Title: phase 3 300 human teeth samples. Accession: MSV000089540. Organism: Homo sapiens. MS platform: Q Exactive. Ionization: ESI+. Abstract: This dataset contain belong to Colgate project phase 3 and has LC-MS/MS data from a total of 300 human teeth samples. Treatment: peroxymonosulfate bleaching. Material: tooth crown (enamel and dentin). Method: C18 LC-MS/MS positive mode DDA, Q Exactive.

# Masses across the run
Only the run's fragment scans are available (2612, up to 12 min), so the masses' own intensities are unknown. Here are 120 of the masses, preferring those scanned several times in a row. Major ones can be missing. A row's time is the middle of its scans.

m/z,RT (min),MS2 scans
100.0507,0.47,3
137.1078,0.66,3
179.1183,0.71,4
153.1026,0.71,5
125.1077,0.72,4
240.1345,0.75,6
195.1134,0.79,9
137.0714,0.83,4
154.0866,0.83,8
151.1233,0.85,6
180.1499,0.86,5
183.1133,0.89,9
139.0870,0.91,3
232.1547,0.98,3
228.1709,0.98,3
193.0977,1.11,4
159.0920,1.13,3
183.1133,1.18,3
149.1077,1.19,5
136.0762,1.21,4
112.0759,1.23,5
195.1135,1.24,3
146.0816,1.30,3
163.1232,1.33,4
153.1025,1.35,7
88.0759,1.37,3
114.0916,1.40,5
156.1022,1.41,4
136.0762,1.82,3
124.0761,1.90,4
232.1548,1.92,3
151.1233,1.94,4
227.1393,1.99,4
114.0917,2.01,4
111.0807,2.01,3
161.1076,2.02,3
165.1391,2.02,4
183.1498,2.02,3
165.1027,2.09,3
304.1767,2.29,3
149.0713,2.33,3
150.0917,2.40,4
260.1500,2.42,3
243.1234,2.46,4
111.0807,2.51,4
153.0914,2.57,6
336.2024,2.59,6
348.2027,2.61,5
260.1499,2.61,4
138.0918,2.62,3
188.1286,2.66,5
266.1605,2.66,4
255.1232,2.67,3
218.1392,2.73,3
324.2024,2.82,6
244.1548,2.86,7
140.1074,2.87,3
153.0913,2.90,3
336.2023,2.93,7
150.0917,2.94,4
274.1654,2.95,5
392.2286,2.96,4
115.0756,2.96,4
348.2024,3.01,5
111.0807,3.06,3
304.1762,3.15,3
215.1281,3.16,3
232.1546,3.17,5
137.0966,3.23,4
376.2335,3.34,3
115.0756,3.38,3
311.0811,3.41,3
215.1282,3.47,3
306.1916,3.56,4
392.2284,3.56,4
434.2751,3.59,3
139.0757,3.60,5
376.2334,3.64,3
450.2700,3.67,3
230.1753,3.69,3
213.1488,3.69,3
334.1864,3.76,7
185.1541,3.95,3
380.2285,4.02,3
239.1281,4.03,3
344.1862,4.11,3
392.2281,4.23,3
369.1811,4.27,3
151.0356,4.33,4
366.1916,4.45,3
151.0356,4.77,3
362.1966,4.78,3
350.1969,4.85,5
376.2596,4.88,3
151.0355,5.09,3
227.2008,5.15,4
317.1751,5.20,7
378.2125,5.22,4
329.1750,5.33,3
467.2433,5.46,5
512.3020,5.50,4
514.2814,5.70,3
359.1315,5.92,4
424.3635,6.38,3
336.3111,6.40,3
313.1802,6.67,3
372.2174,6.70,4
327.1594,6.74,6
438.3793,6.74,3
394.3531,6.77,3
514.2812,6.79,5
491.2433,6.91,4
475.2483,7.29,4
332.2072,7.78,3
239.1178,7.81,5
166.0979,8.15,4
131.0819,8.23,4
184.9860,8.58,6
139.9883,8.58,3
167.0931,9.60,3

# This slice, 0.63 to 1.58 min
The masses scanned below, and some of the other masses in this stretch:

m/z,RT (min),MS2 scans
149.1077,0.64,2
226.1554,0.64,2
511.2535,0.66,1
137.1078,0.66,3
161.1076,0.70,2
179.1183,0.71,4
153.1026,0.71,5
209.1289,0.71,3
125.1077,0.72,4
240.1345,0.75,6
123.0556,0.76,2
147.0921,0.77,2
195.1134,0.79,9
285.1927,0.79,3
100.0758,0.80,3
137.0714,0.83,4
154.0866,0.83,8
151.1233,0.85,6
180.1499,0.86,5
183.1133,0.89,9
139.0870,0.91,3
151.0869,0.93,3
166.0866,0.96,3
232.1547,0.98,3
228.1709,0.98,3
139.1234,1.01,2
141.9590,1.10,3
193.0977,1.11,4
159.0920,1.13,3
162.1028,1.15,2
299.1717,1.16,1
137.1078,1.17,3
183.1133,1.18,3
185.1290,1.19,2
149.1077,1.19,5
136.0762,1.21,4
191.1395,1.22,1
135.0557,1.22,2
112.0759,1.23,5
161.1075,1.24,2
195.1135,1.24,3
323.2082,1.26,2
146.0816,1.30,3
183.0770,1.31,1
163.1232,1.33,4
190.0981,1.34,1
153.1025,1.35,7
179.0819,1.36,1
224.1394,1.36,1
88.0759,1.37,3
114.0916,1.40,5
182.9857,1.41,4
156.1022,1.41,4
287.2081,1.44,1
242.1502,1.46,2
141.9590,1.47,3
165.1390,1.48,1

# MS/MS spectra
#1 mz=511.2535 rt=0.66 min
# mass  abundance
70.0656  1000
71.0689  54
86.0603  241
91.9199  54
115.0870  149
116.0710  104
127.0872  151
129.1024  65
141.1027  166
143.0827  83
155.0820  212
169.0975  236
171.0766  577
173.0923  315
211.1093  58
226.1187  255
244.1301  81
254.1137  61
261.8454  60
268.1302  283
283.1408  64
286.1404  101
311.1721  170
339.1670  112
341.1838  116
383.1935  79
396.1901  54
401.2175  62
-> Small ions: 173.0923 C7H13N2O3+, 171.0766 C7H11N2O3+, 169.0975 C8H13N2O2+, 155.0820 C7H11N2O2+, 141.1027 C7H13N2O+, 129.1024 C6H13N2O+, 127.0872 C6H11N2O+, 116.0710 C5H10NO2+, 115.0870 C5H11N2O+, 86.0603 C4H8NO+, 70.0656 C4H8N+. Ranked ion formulas (unconfirmed): C25H36N4NaO6+ 0.09. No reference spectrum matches.

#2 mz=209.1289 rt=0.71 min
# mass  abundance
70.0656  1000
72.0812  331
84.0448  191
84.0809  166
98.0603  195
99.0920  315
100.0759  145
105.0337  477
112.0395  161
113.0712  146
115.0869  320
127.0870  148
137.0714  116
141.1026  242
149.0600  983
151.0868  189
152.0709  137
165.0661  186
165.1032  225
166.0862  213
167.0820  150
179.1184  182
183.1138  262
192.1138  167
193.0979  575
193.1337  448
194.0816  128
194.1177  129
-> Tentative composition C11H17N2O2+.
Peak assignments:
  70.0656 C4H8N+
  72.0812 C4H10N+
  84.0448 C4H6NO+
  84.0809 C5H10N+
  98.0603 C5H8NO+
  99.0920 C5H11N2+
  100.0759 C5H10NO+
  105.0337 C7H5O+
  112.0395 C5H6NO2+ loss of C6H11N
  113.0712 C5H9N2O+ loss of C6H8O
  115.0869 C5H11N2O+ loss of C6H6O
  127.0870 C6H11N2O+ loss of C5H6O
  137.0714 C7H9N2O+ loss of C4H8O
  141.1026 C7H13N2O+ loss of C4H4O
  149.0600 C9H9O2+ loss of C2H8N2
  151.0868 C8H11N2O+ loss of C3H6O
  152.0709 C8H10NO2+ loss of C3H7N
  165.0661 C8H9N2O2+ loss of C3H8
  165.1032 C9H13N2O+ loss of C2H4O
  166.0862 C9H12NO2+ loss of C2H5N
  167.0820 C8H11N2O2+ loss of C3H6
  179.1184 C10H15N2O+ loss of CH2O
  183.1138 C9H15N2O2+ loss of C2H2
  193.0979 C10H13N2O2+ loss of CH4

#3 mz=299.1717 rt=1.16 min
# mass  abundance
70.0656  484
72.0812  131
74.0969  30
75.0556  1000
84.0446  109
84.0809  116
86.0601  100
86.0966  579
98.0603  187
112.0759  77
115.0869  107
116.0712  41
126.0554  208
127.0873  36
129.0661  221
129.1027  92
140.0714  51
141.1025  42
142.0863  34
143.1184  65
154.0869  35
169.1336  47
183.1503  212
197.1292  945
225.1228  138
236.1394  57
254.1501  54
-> Likely formula C13H22N4O4 ([M+H]+, ion C13H23N4O4+).
Peak assignments:
  70.0656 C4H8N+
  72.0812 C4H10N+
  75.0556 C2H7N2O+
  84.0446 C4H6NO+
  84.0809 C5H10N+
  86.0601 C4H8NO+
  86.0966 C5H12N+
  98.0603 C5H8NO+
  112.0759 C6H10NO+
  115.0869 C5H11N2O+
  116.0712 C5H10NO2+
  126.0554 C6H8NO2+
  129.0661 C5H9N2O2+
  129.1027 C6H13N2O+
  140.0714 C7H10NO2+
  141.1025 C7H13N2O+
  143.1184 C7H15N2O+
  169.1336 C9H17N2O+
  183.1503 C10H19N2O+
  197.1292 C10H17N2O2+
  236.1394 C12H18N3O2+ loss of CH5NO2
  254.1501 C12H20N3O3+ loss of CH3NO

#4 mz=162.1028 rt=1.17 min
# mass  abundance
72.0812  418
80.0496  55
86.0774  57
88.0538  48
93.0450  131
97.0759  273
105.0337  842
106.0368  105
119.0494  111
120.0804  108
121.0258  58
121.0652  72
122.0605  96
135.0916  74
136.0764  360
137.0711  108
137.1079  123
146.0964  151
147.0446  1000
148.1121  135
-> Tentative composition C9H12N3+. A better scan would help confirm this. Some main peaks are unassigned, so the spectrum may be mixed.

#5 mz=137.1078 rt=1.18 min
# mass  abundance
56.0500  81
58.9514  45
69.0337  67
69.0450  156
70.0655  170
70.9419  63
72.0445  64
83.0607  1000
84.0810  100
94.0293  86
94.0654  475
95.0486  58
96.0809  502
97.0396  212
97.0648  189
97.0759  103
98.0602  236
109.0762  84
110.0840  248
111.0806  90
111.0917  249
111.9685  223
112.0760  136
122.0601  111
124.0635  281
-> Tentative composition C8H13N2+.
Peak assignments:
  56.0500 C3H6N+ loss of C5H7N
  69.0450 C3H5N2+ loss of C5H8
  70.0655 C4H8N+ loss of C4H5N
  83.0607 C4H7N2+ loss of C4H6
  84.0810 C5H10N+ loss of C3H3N
  94.0654 C6H8N+ loss of C2H5N
  96.0809 C6H10N+ loss of C2H3N
  97.0759 C5H9N2+ loss of C3H4
  109.0762 C6H9N2+ loss of C2H4
  111.0917 C6H11N2+ loss of C2H2

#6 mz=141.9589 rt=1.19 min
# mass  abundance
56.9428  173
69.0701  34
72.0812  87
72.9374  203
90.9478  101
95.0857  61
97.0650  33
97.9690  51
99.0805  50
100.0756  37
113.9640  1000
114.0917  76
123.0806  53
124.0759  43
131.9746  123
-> Probably not a sample metabolite as such: iron adduct ion, FeC3H4NO2+.

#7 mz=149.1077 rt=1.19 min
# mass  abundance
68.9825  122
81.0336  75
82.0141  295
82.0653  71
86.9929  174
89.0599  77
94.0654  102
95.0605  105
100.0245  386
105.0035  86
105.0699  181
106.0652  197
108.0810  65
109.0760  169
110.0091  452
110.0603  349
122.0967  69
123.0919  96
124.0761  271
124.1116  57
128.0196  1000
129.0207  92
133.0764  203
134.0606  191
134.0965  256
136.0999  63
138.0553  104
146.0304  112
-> Tentative composition C9H13N2+. A better scan would help confirm this. Some main peaks are unassigned, so the spectrum may be mixed.

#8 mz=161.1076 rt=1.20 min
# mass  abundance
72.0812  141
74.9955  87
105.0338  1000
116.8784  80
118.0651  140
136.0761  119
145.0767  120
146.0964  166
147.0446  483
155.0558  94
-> Tentative composition C10H13N2+. Some main peaks are unassigned, so the spectrum may be mixed.

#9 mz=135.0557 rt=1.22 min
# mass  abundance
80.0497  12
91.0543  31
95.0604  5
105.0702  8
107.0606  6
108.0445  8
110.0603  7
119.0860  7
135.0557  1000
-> The ion is C7H7N2O+.

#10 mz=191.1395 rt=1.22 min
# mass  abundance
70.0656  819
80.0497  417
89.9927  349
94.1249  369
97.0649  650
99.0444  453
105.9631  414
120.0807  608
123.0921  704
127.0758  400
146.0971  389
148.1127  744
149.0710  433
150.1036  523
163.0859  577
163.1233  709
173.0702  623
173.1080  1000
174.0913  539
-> Tentative composition C8H19N2O3+. A better scan would help confirm this.

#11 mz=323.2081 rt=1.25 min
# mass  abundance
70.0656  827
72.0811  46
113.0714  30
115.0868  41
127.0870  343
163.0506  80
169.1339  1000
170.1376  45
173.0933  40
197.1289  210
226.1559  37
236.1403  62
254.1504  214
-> Likely formula C16H26N4O3 ([M+H]+, ion C16H27N4O3+).
Peak assignments:
  70.0656 C4H8N+
  72.0811 C4H10N+
  115.0868 C5H11N2O+
  127.0870 C6H11N2O+
  163.0506 C8H7N2O2+
  169.1339 C9H17N2O+
  197.1289 C10H17N2O2+
  236.1403 C12H18N3O2+ loss of C4H9NO
  254.1504 C12H20N3O3+ loss of C4H7N

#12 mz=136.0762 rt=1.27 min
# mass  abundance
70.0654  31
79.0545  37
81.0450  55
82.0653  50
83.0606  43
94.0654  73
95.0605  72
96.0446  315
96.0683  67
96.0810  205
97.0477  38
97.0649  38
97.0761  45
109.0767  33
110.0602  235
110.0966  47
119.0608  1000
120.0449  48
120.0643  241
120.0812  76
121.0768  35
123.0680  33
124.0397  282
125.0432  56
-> Tentative composition C8H10NO+. Some main peaks are unassigned, so the spectrum may be mixed.

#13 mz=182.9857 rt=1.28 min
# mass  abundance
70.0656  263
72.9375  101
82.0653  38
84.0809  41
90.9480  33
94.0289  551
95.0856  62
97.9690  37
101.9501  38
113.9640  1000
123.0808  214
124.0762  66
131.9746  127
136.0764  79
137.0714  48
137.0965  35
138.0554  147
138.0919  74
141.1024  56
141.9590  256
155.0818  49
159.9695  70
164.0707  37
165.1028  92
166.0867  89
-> Probably not a sample metabolite as such: iron adduct ion, FeC5H7N2O2+.

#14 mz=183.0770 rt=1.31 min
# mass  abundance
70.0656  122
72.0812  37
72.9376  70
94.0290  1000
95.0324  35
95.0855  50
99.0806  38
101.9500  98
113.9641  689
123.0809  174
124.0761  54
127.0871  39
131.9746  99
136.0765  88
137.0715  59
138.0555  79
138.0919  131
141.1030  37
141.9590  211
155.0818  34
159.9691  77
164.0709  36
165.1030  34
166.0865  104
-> Likely formula C8H10N2O3 ([M+H]+, ion C8H11N2O3+).

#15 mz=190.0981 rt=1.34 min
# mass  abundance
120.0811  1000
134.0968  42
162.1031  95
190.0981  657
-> Tentative composition C10H12N3O+. A better scan would help confirm this.
Peak assignments:
  120.0811 C8H10N+ loss of C2H2N2O
  134.0968 C9H12N+ loss of CN2O
  162.1031 C9H12N3+ loss of CO
  190.0981 C10H12N3O+ precursor

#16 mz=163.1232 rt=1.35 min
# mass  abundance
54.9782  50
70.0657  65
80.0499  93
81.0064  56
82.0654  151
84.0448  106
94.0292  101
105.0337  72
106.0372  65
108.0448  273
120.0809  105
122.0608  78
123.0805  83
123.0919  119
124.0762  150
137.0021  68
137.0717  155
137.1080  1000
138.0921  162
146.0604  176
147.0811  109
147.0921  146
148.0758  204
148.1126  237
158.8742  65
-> The ion is C10H15N2+. A better scan would help confirm this.

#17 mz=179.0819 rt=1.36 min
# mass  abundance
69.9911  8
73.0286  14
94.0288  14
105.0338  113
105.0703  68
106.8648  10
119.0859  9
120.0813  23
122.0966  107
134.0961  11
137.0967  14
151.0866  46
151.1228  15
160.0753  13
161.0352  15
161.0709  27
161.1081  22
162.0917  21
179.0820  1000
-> Tentative composition C9H11N2O2+.
Peak assignments:
  73.0286 C3H5O2+
  94.0288 C5H4NO+ loss of C4H7NO
  105.0338 C7H5O+ loss of C2H6N2O
  105.0703 C8H9+ loss of CH2N2O2
  120.0813 C8H10N+ loss of CHNO2
  151.0866 C8H11N2O+ loss of CO
  161.0709 C9H9N2O+ loss of H2O
  179.0820 C9H11N2O2+ precursor

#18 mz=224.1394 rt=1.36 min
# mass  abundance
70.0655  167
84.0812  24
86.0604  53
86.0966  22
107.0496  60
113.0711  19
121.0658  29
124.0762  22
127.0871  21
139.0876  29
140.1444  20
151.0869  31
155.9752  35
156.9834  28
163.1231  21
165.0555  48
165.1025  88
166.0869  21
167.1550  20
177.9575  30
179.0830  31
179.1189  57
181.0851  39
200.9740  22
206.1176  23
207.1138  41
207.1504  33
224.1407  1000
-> Tentative composition C11H18N3O2+. A better scan would help confirm this.
Peak assignments:
  70.0655 C4H8N+
  84.0812 C5H10N+
  86.0604 C4H8NO+
  86.0966 C5H12N+
  107.0496 C7H7O+
  113.0711 C5H9N2O+
  121.0658 C8H9O+
  124.0762 C7H10NO+
  127.0871 C6H11N2O+ loss of C5H7NO
  139.0876 C7H11N2O+ loss of C4H7NO
  140.1444 C9H18N+ loss of C2N2O2
  151.0869 C8H11N2O+ loss of C3H7NO
  163.1231 C10H15N2+ loss of CH3NO2
  165.1025 C9H13N2O+ loss of C2H5NO
  166.0869 C9H12NO2+ loss of C2H6N2
  179.0830 C9H11N2O2+ loss of C2H7N
  179.1189 C10H15N2O+ loss of CH3NO
  181.0851 C8H11N3O2+•
  207.1138 C11H15N2O2+ loss of NH3
  224.1407 C11H18N3O2+ precursor

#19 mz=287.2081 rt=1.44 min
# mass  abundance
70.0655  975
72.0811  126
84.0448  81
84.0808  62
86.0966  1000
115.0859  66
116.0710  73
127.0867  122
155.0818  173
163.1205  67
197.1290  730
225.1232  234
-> Ranked ion formulas (unconfirmed): C13H27N4O3+ 0.83. The first would be C13H26N4O3 as [M+H]+. Under C13H27N4O3+: fragments: 197.1290 C10H17N2O2+, 155.0818 C7H11N2O2+, 127.0867 C6H11N2O+, 116.0710 C5H10NO2+, 115.0859 C5H11N2O+, 86.0966 C5H12N+, 84.0808 C5H10N+, 84.0448 C4H6NO+, 72.0811 C4H10N+, 70.0655 C4H8N+. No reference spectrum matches.

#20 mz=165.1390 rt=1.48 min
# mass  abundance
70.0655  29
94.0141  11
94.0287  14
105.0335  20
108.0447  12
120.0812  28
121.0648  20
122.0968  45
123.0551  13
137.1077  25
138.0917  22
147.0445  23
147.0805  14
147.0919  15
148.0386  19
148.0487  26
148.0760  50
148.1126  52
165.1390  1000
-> The ion is C10H17N2+.

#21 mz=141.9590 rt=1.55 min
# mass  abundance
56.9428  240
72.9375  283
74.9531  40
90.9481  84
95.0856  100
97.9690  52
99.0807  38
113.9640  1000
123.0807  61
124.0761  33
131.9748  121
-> Probably not a sample metabolite as such: iron adduct ion, FeC3H4NO2+.

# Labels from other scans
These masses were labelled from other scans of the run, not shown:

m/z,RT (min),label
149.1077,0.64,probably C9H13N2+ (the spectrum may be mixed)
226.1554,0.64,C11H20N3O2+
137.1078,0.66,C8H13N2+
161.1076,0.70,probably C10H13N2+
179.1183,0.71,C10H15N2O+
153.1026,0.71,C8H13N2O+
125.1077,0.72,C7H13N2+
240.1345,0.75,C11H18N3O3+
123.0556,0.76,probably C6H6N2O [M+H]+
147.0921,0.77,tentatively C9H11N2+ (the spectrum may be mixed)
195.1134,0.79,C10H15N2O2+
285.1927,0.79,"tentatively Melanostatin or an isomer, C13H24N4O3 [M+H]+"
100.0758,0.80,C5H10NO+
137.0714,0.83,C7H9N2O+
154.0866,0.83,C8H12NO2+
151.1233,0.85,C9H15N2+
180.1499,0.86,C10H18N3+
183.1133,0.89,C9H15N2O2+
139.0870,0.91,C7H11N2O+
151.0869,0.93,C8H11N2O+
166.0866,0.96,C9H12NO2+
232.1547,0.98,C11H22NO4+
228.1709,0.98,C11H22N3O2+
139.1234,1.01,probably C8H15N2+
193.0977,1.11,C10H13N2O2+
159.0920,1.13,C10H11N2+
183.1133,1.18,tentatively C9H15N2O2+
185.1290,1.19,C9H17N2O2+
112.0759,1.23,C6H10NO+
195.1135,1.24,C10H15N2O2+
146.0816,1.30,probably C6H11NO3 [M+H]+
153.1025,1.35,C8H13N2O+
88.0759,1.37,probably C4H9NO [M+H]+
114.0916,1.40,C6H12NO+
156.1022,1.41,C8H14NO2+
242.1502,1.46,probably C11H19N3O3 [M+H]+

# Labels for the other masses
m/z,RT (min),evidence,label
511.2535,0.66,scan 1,not assigned
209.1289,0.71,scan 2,tentatively C11H17N2O2+
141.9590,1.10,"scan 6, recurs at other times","probably an iron adduct ion (perhaps background, or a peak's tail)"
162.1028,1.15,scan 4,tentatively C9H12N3+ (the spectrum may be mixed)
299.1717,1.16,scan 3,probably C13H22N4O4 [M+H]+
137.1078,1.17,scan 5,tentatively C8H13N2+
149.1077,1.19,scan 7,tentatively C9H13N2+ (the spectrum may be mixed)
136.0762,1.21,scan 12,tentatively C8H10NO+ (the spectrum may be mixed)
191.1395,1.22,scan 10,tentatively C8H19N2O3+
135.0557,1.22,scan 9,probably C7H7N2O+
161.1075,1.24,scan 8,tentatively C10H13N2+ (the spectrum may be mixed)
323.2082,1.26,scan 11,probably C16H26N4O3 [M+H]+
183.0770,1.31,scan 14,probably C8H10N2O3 [M+H]+
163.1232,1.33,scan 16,probably C10H15N2+
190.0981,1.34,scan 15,tentatively C10H12N3O+
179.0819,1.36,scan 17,tentatively C9H11N2O2+
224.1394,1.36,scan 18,tentatively C11H18N3O2+
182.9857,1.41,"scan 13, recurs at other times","probably an iron adduct ion (perhaps background, or a peak's tail)"
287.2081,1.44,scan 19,not assigned
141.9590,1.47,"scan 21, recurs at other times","probably an iron adduct ion (perhaps background, or a peak's tail)"
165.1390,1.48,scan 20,probably C10H17N2+